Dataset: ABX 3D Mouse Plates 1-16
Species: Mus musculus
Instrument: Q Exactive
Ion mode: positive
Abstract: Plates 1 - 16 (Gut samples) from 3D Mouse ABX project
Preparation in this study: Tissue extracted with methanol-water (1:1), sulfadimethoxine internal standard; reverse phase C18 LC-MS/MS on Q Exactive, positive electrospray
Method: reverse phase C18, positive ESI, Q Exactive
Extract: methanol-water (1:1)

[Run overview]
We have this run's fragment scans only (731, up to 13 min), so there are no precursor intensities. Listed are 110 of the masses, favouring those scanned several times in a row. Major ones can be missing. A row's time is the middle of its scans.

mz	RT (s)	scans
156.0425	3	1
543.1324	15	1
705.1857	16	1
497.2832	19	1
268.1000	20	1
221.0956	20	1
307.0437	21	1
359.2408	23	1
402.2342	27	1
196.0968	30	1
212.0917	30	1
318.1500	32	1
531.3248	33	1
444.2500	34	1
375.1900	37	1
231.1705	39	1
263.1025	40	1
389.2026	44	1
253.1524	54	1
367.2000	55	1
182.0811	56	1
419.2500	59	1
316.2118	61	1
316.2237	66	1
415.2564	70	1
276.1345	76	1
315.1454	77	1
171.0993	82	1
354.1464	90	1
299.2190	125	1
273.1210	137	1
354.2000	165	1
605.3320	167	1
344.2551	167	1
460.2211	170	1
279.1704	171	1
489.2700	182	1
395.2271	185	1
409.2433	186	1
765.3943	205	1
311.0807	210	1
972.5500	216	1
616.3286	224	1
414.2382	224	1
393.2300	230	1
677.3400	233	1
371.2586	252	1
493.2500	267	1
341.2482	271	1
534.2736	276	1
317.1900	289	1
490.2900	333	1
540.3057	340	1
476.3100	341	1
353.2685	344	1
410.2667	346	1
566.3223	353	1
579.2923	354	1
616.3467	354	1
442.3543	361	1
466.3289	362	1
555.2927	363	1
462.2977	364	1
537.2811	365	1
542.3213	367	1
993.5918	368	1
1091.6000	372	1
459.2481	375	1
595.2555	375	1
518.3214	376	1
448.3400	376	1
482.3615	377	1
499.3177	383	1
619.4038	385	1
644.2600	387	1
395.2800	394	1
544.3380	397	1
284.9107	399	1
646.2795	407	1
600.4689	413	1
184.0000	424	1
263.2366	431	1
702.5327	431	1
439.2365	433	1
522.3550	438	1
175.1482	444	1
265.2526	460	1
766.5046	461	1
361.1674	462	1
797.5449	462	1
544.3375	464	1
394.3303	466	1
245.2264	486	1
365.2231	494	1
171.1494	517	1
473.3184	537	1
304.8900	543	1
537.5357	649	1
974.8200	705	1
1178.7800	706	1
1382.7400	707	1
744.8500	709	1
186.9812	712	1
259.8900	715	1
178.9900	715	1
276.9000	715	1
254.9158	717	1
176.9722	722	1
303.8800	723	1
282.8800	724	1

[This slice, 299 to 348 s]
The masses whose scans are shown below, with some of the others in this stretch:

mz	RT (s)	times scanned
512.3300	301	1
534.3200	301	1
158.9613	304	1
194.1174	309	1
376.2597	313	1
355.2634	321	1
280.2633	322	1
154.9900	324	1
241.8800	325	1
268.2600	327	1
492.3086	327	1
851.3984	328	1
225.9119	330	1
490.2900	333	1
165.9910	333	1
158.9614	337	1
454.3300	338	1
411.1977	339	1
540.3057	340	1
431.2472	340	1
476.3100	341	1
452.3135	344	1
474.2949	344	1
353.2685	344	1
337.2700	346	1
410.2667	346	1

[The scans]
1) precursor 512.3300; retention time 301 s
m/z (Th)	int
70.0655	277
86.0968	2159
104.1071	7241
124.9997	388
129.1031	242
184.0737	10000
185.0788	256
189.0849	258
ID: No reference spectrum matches. No formula scored well. Small ions: 104.1071 C5H14NO+, 86.0968 C5H12N+. Possible markers: 104.1071 (choline).

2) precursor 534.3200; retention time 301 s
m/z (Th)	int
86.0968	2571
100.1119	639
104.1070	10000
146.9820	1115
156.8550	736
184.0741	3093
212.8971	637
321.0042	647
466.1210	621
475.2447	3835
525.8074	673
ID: Tentatively the lipid LPC 16:0;O (C24H50NO8P, [M+Na]+).
Fragment ions: m/z 475.2447 C21H41NaO8P+ loss of C3H9N; m/z 146.9820 C2H5NaO4P+; m/z 104.1070 C5H14NO+; m/z 100.1119 C6H14N+; m/z 86.0968 C5H12N+

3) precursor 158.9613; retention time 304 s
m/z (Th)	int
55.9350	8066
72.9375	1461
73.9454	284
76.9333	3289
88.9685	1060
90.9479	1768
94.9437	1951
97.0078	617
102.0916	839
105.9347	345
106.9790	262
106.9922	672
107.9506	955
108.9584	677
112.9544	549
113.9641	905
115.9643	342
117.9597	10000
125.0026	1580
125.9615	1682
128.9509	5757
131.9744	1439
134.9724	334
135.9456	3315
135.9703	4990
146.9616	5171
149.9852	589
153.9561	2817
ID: Likely salt cluster ion.

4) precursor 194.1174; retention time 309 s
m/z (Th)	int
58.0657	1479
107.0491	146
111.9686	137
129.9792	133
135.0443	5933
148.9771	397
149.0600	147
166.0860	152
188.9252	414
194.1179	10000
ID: [M]+ of C11H16NO2; best candidate, uncertain: (4-carboxyphenyl)methyl-trimethylazanium, C[N+](C)(C)Cc1ccc(C(=O)O)cc1.
Chance of each structure for C11H16NO2 [M]+: (4-carboxyphenyl)methyl-trimethylazanium, C[N+](C)(C)Cc1ccc(C(=O)O)cc1: 57%; (3-carboxyphenyl)methyl-trimethylazanium, C[N+](C)(C)Cc1cccc(C(=O)O)c1: 6%; not listed: 37%
Fragment ions: m/z 194.1179 C11H16NO2+ (precursor); m/z 135.0443 C8H7O2+ loss of C3H9N; m/z 58.0657 C3H8N+ loss of C8H8O2

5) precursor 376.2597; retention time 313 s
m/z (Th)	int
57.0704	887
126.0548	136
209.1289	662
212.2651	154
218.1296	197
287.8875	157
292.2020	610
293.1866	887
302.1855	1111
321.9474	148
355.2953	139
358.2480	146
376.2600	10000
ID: [M+H]+ of C21H33N3O3, probably CC(C)(C)C(=O)Nc1cc(NC(=O)C(C)(C)C)cc(NC(=O)C(C)(C)C)c1.
Chance of each structure for C21H33N3O3 [M+H]+: CC(C)(C)C(=O)Nc1cc(NC(=O)C(C)(C)C)cc(NC(=O)C(C)(C)C)c1: 74%; not listed: 26%
Fragment ions: m/z 376.2600 C21H34N3O3+ (precursor); m/z 358.2480 C21H32N3O2+ loss of H2O; m/z 302.1855 C17H24N3O2+ loss of C4H10O; m/z 293.1866 C16H25N2O3+ loss of C5H9N; m/z 292.2020 C16H26N3O2+ (piece *Nc1cc(NC(=O)C(C)(C)C)cc(NC(=O)C(C)(C)C)c1); m/z 218.1296 C12H16N3O+ loss of C9H18O2; m/z 209.1289 C11H17N2O2+ loss of C10H17NO; m/z 126.0548 C6H8NO2+; m/z 57.0704 C4H9+ (piece *C(C)(C)C)

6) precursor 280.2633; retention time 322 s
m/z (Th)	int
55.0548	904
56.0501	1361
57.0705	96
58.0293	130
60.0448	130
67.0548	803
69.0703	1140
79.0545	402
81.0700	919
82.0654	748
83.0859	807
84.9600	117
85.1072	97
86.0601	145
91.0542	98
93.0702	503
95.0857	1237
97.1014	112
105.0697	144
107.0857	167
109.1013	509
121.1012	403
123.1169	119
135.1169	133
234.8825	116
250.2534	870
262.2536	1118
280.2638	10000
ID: Tentatively the lipid SPB 18:2;O2 (C18H35NO2, [M+H-H2O]+).
Fragment ions: m/z 280.2638 C18H34NO+ (precursor); m/z 262.2536 C18H32N+ loss of H2O; m/z 250.2534 C17H32N+ loss of CH2O; m/z 135.1169 C10H15+ loss of C8H19NO; m/z 123.1169 C9H15+ loss of C9H19NO; m/z 121.1012 C9H13+ loss of C9H21NO; m/z 109.1013 C8H13+ loss of C10H21NO; m/z 107.0857 C8H11+ loss of C10H23NO; m/z 105.0697 C8H9+; m/z 97.1014 C7H13+ loss of C11H21NO; m/z 95.0857 C7H11+ loss of C11H23NO; m/z 93.0702 C7H9+ loss of C11H25NO; m/z 91.0542 C7H7+; m/z 86.0601 C4H8NO+ loss of C14H26; m/z 83.0859 C6H11+ loss of C12H23NO; m/z 82.0654 C5H8N+ loss of C13H26O; m/z 81.0700 C6H9+ loss of C12H25NO; m/z 79.0545 C6H7+; m/z 69.0703 C5H9+; m/z 67.0548 C5H7+; m/z 60.0448 C2H6NO+; m/z 58.0293 C2H4NO+; m/z 57.0705 C4H9+; m/z 56.0501 C3H6N+; m/z 55.0548 C4H7+

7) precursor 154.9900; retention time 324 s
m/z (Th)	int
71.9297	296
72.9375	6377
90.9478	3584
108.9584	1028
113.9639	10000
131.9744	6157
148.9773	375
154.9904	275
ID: Likely inorganic or metal-containing ion.

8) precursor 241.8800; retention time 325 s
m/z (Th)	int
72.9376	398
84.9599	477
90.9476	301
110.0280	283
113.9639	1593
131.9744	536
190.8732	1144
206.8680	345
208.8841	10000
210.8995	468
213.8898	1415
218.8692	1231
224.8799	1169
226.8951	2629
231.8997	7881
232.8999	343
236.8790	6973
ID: Likely inorganic or metal-containing ion.

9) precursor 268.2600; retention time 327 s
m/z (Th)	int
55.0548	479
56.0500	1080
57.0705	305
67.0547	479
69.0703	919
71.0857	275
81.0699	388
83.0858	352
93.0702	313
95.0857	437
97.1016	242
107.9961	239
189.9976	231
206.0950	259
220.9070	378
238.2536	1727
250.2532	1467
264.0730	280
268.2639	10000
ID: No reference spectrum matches. No formula scored well. Small ions: 67.0547 C5H7+, 57.0705 C4H9+, 56.0500 C3H6N+, 55.0548 C4H7+.

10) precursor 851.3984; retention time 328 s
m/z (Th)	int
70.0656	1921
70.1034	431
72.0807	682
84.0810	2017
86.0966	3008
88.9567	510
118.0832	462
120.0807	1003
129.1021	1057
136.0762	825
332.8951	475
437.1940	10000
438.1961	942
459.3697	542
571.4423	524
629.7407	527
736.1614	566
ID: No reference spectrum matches. No formula scored well. Small ions: 136.0762 C8H10NO+, 120.0807 C8H10N+, 86.0966 C5H12N+, 84.0810 C5H10N+, 72.0807 C4H10N+, 70.0656 C4H8N+. Possible markers: 86.0966 (leucine or isoleucine immonium), 84.0810 (lysine or pipecolate immonium), 70.0656 (proline immonium).

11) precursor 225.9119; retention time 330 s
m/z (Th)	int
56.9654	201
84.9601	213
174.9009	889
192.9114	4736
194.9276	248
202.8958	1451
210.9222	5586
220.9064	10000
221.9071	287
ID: Likely inorganic or metal-containing ion.

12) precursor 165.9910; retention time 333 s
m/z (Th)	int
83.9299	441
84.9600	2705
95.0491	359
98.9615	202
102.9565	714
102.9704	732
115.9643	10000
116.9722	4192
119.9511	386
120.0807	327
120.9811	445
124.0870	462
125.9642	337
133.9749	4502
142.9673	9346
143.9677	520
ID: Likely inorganic or metal-containing ion.

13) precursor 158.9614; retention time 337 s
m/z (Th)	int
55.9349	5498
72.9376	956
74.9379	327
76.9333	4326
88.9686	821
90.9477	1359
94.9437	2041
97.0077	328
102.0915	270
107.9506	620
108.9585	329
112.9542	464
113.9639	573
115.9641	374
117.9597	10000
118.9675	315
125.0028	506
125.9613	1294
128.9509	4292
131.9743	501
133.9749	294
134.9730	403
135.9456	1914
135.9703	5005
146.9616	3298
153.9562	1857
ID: Likely salt cluster ion.

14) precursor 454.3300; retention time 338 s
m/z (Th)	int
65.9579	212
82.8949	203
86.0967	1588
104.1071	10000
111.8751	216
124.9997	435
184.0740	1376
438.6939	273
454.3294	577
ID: Likely the lipid LPC O-14:0 (C22H48NO6P, [M+H]+).
Fragment ions: m/z 454.3294 C22H49NO6P+ (precursor); m/z 184.0740 C5H15NO4P+; m/z 124.9997 C2H6O4P+; m/z 104.1071 C5H14NO+; m/z 86.0967 C5H12N+

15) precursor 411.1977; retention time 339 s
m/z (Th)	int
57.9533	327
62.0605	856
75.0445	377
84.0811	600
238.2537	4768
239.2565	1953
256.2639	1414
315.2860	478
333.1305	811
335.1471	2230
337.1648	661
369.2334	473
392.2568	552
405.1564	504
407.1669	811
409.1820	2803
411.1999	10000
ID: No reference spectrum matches. Formula candidates: C17H35N2O5S2+ 0.21. Small ions: 84.0811 C5H10N+, 75.0445 C3H7O2+, 62.0605 C2H8NO+.

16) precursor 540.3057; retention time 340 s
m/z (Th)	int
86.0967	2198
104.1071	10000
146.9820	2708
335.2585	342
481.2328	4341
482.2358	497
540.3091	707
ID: Ion C26H48NNaO7P+, likely [M+Na]+ of C26H48NO7P; structure open.
Fragment ions: m/z 540.3091 C26H48NNaO7P+ (precursor); m/z 481.2328 C23H39NaO7P+ loss of C3H9N; m/z 146.9820 C2H5NaO4P+; m/z 104.1071 C5H14NO+; m/z 86.0967 C5H12N+

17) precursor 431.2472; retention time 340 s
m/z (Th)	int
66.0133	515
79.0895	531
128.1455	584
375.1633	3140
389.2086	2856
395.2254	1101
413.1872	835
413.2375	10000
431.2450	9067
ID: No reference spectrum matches. No formula scored well. Precursor loses H2O to 413.2375, 2 H2O to 395.2254.

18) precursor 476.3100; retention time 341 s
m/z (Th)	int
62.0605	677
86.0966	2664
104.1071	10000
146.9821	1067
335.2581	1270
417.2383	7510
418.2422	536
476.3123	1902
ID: Likely the lipid LPC O-14:0 (C22H48NO6P, [M+Na]+).
Fragment ions: m/z 476.3123 C22H48NNaO6P+ (precursor); m/z 417.2383 C19H39NaO6P+ loss of C3H9N; m/z 335.2581 C21H35O3+; m/z 146.9821 C2H5NaO4P+; m/z 104.1071 C5H14NO+; m/z 86.0966 C5H12N+; m/z 62.0605 C2H8NO+

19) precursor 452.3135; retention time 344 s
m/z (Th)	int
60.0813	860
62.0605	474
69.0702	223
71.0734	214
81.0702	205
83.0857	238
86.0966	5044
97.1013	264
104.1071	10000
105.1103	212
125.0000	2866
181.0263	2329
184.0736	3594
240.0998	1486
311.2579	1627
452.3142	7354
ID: Ion C22H47NO6P+, likely [M+H]+ of C22H46NO6P; structure open.
Fragment ions: m/z 452.3142 C22H47NO6P+ (precursor); m/z 311.2579 C19H35O3+; m/z 240.0998 C8H19NO5P+; m/z 184.0736 C5H15NO4P+; m/z 181.0263 C5H10O5P+; m/z 125.0000 C2H6O4P+; m/z 104.1071 C5H14NO+; m/z 86.0966 C5H12N+; m/z 62.0605 C2H8NO+; m/z 60.0813 C3H10N+

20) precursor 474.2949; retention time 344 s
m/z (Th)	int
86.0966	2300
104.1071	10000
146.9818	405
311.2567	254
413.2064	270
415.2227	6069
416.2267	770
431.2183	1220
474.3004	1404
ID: Elutes with scan 19, and the two masses fit one molecule, C22H46NO6P, as [M+H]+ there and [M+Na]+ here. Tentatively the lipid LPC O-14:1 (C22H46NO6P, [M+Na]+).
Fragment ions: m/z 474.3004 C22H46NNaO6P+ (precursor); m/z 415.2227 C19H37NaO6P+ loss of C3H9N; m/z 146.9818 C2H5NaO4P+; m/z 104.1071 C5H14NO+; m/z 86.0966 C5H12N+

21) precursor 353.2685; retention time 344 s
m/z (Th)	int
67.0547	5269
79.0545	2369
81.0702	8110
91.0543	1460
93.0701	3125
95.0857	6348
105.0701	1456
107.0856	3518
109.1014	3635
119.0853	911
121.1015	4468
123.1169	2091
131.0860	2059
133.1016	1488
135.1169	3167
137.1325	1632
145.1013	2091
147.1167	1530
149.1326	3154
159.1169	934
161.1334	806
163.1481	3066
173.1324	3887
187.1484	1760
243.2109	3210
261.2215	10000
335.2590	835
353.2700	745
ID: Tentatively the lipid MG 18:3 (C21H36O4, [M+H]+).
Fragment ions: m/z 353.2700 C21H37O4+ (precursor); m/z 335.2590 C21H35O3+ loss of H2O; m/z 261.2215 C18H29O+ loss of C3H8O3; m/z 243.2109 C18H27+; m/z 187.1484 C14H19+; m/z 173.1324 C13H17+; m/z 163.1481 C12H19+ loss of C9H18O4; m/z 161.1334 C12H17+ loss of C9H20O4; m/z 159.1169 C12H15+; m/z 149.1326 C11H17+; m/z 147.1167 C11H15+; m/z 145.1013 C11H13+; m/z 137.1325 C10H17+; m/z 135.1169 C10H15+; m/z 133.1016 C10H13+; m/z 131.0860 C10H11+; m/z 123.1169 C9H15+; m/z 121.1015 C9H13+; m/z 119.0853 C9H11+; m/z 109.1014 C8H13+; m/z 107.0856 C8H11+; m/z 105.0701 C8H9+; m/z 95.0857 C7H11+; m/z 93.0701 C7H9+; m/z 91.0543 C7H7+; m/z 81.0702 C6H9+; m/z 79.0545 C6H7+; m/z 67.0547 C5H7+

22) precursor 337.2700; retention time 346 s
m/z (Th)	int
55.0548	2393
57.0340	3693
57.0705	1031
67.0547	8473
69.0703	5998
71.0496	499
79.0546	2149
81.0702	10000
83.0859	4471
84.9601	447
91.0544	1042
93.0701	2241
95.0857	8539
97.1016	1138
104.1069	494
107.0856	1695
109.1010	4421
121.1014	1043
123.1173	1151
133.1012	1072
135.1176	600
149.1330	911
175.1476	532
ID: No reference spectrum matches. Formula candidates: C16H37N2O5+ 0.13. Small ions: 135.1176 C10H15+, 133.1012 C10H13+, 123.1173 C9H15+, 121.1014 C9H13+, 109.1010 C8H13+, 107.0856 C8H11+, 97.1016 C7H13+, 95.0857 C7H11+, 93.0701 C7H9+, 91.0544 C7H7+, 83.0859 C6H11+, 81.0702 C6H9+, 79.0546 C6H7+, 69.0703 C5H9+, 67.0547 C5H7+, 57.0705 C4H9+, 57.0340 C3H5O+, 55.0548 C4H7+.

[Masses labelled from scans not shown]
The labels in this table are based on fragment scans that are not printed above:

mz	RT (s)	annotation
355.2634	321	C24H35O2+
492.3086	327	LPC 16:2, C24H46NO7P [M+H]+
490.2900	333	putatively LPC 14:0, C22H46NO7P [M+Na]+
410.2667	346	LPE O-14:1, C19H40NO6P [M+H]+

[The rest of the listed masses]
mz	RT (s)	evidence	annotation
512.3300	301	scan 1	unknown
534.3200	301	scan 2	tentatively LPC 16:0;O, C24H50NO8P [M+Na]+
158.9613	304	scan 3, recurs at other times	probably a salt cluster ion (perhaps background, or a peak's tail)
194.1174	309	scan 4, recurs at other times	tentatively (4-carboxyphenyl)methyl-trimethylazanium, C11H16NO2 [M]+, usually a lab contaminant (perhaps background, or a peak's tail)
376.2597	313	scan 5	likely CC(C)(C)C(=O)Nc1cc(NC(=O)C(C)(C)C)cc(NC(=O)C(C)(C)C)c1, C21H33N3O3 [M+H]+, usually a lab contaminant
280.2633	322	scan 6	tentatively SPB 18:2;O2, C18H35NO2 [M+H-H2O]+
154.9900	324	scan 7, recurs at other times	probably an inorganic or metal-containing ion (perhaps background, or a peak's tail)
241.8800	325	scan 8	probably an inorganic or metal-containing ion
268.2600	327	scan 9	unknown
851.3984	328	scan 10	unknown
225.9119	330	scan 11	probably an inorganic or metal-containing ion
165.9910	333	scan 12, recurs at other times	probably an inorganic or metal-containing ion (perhaps background, or a peak's tail)
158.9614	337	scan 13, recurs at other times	probably a salt cluster ion (perhaps background, or a peak's tail)
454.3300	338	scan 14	likely LPC O-14:0, C22H48NO6P [M+H]+
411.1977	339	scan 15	unknown
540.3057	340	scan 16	probably C26H48NO7P [M+Na]+
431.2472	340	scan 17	unknown
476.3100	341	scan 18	likely LPC O-14:0, C22H48NO6P [M+Na]+
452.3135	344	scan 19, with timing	probably [M+H]+ of the molecule that gives 474.2949 (tentatively LPC O-14:1)
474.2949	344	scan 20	tentatively LPC O-14:1, C22H46NO6P [M+Na]+
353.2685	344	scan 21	tentatively MG 18:3, C21H36O4 [M+H]+
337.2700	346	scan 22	unknown

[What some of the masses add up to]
- At 344 s, 2 masses probably come from one molecule, tentatively LPC O-14:1 (C22H46NO6P): 474.2949 [M+Na]+ and 452.3135 [M+H]+.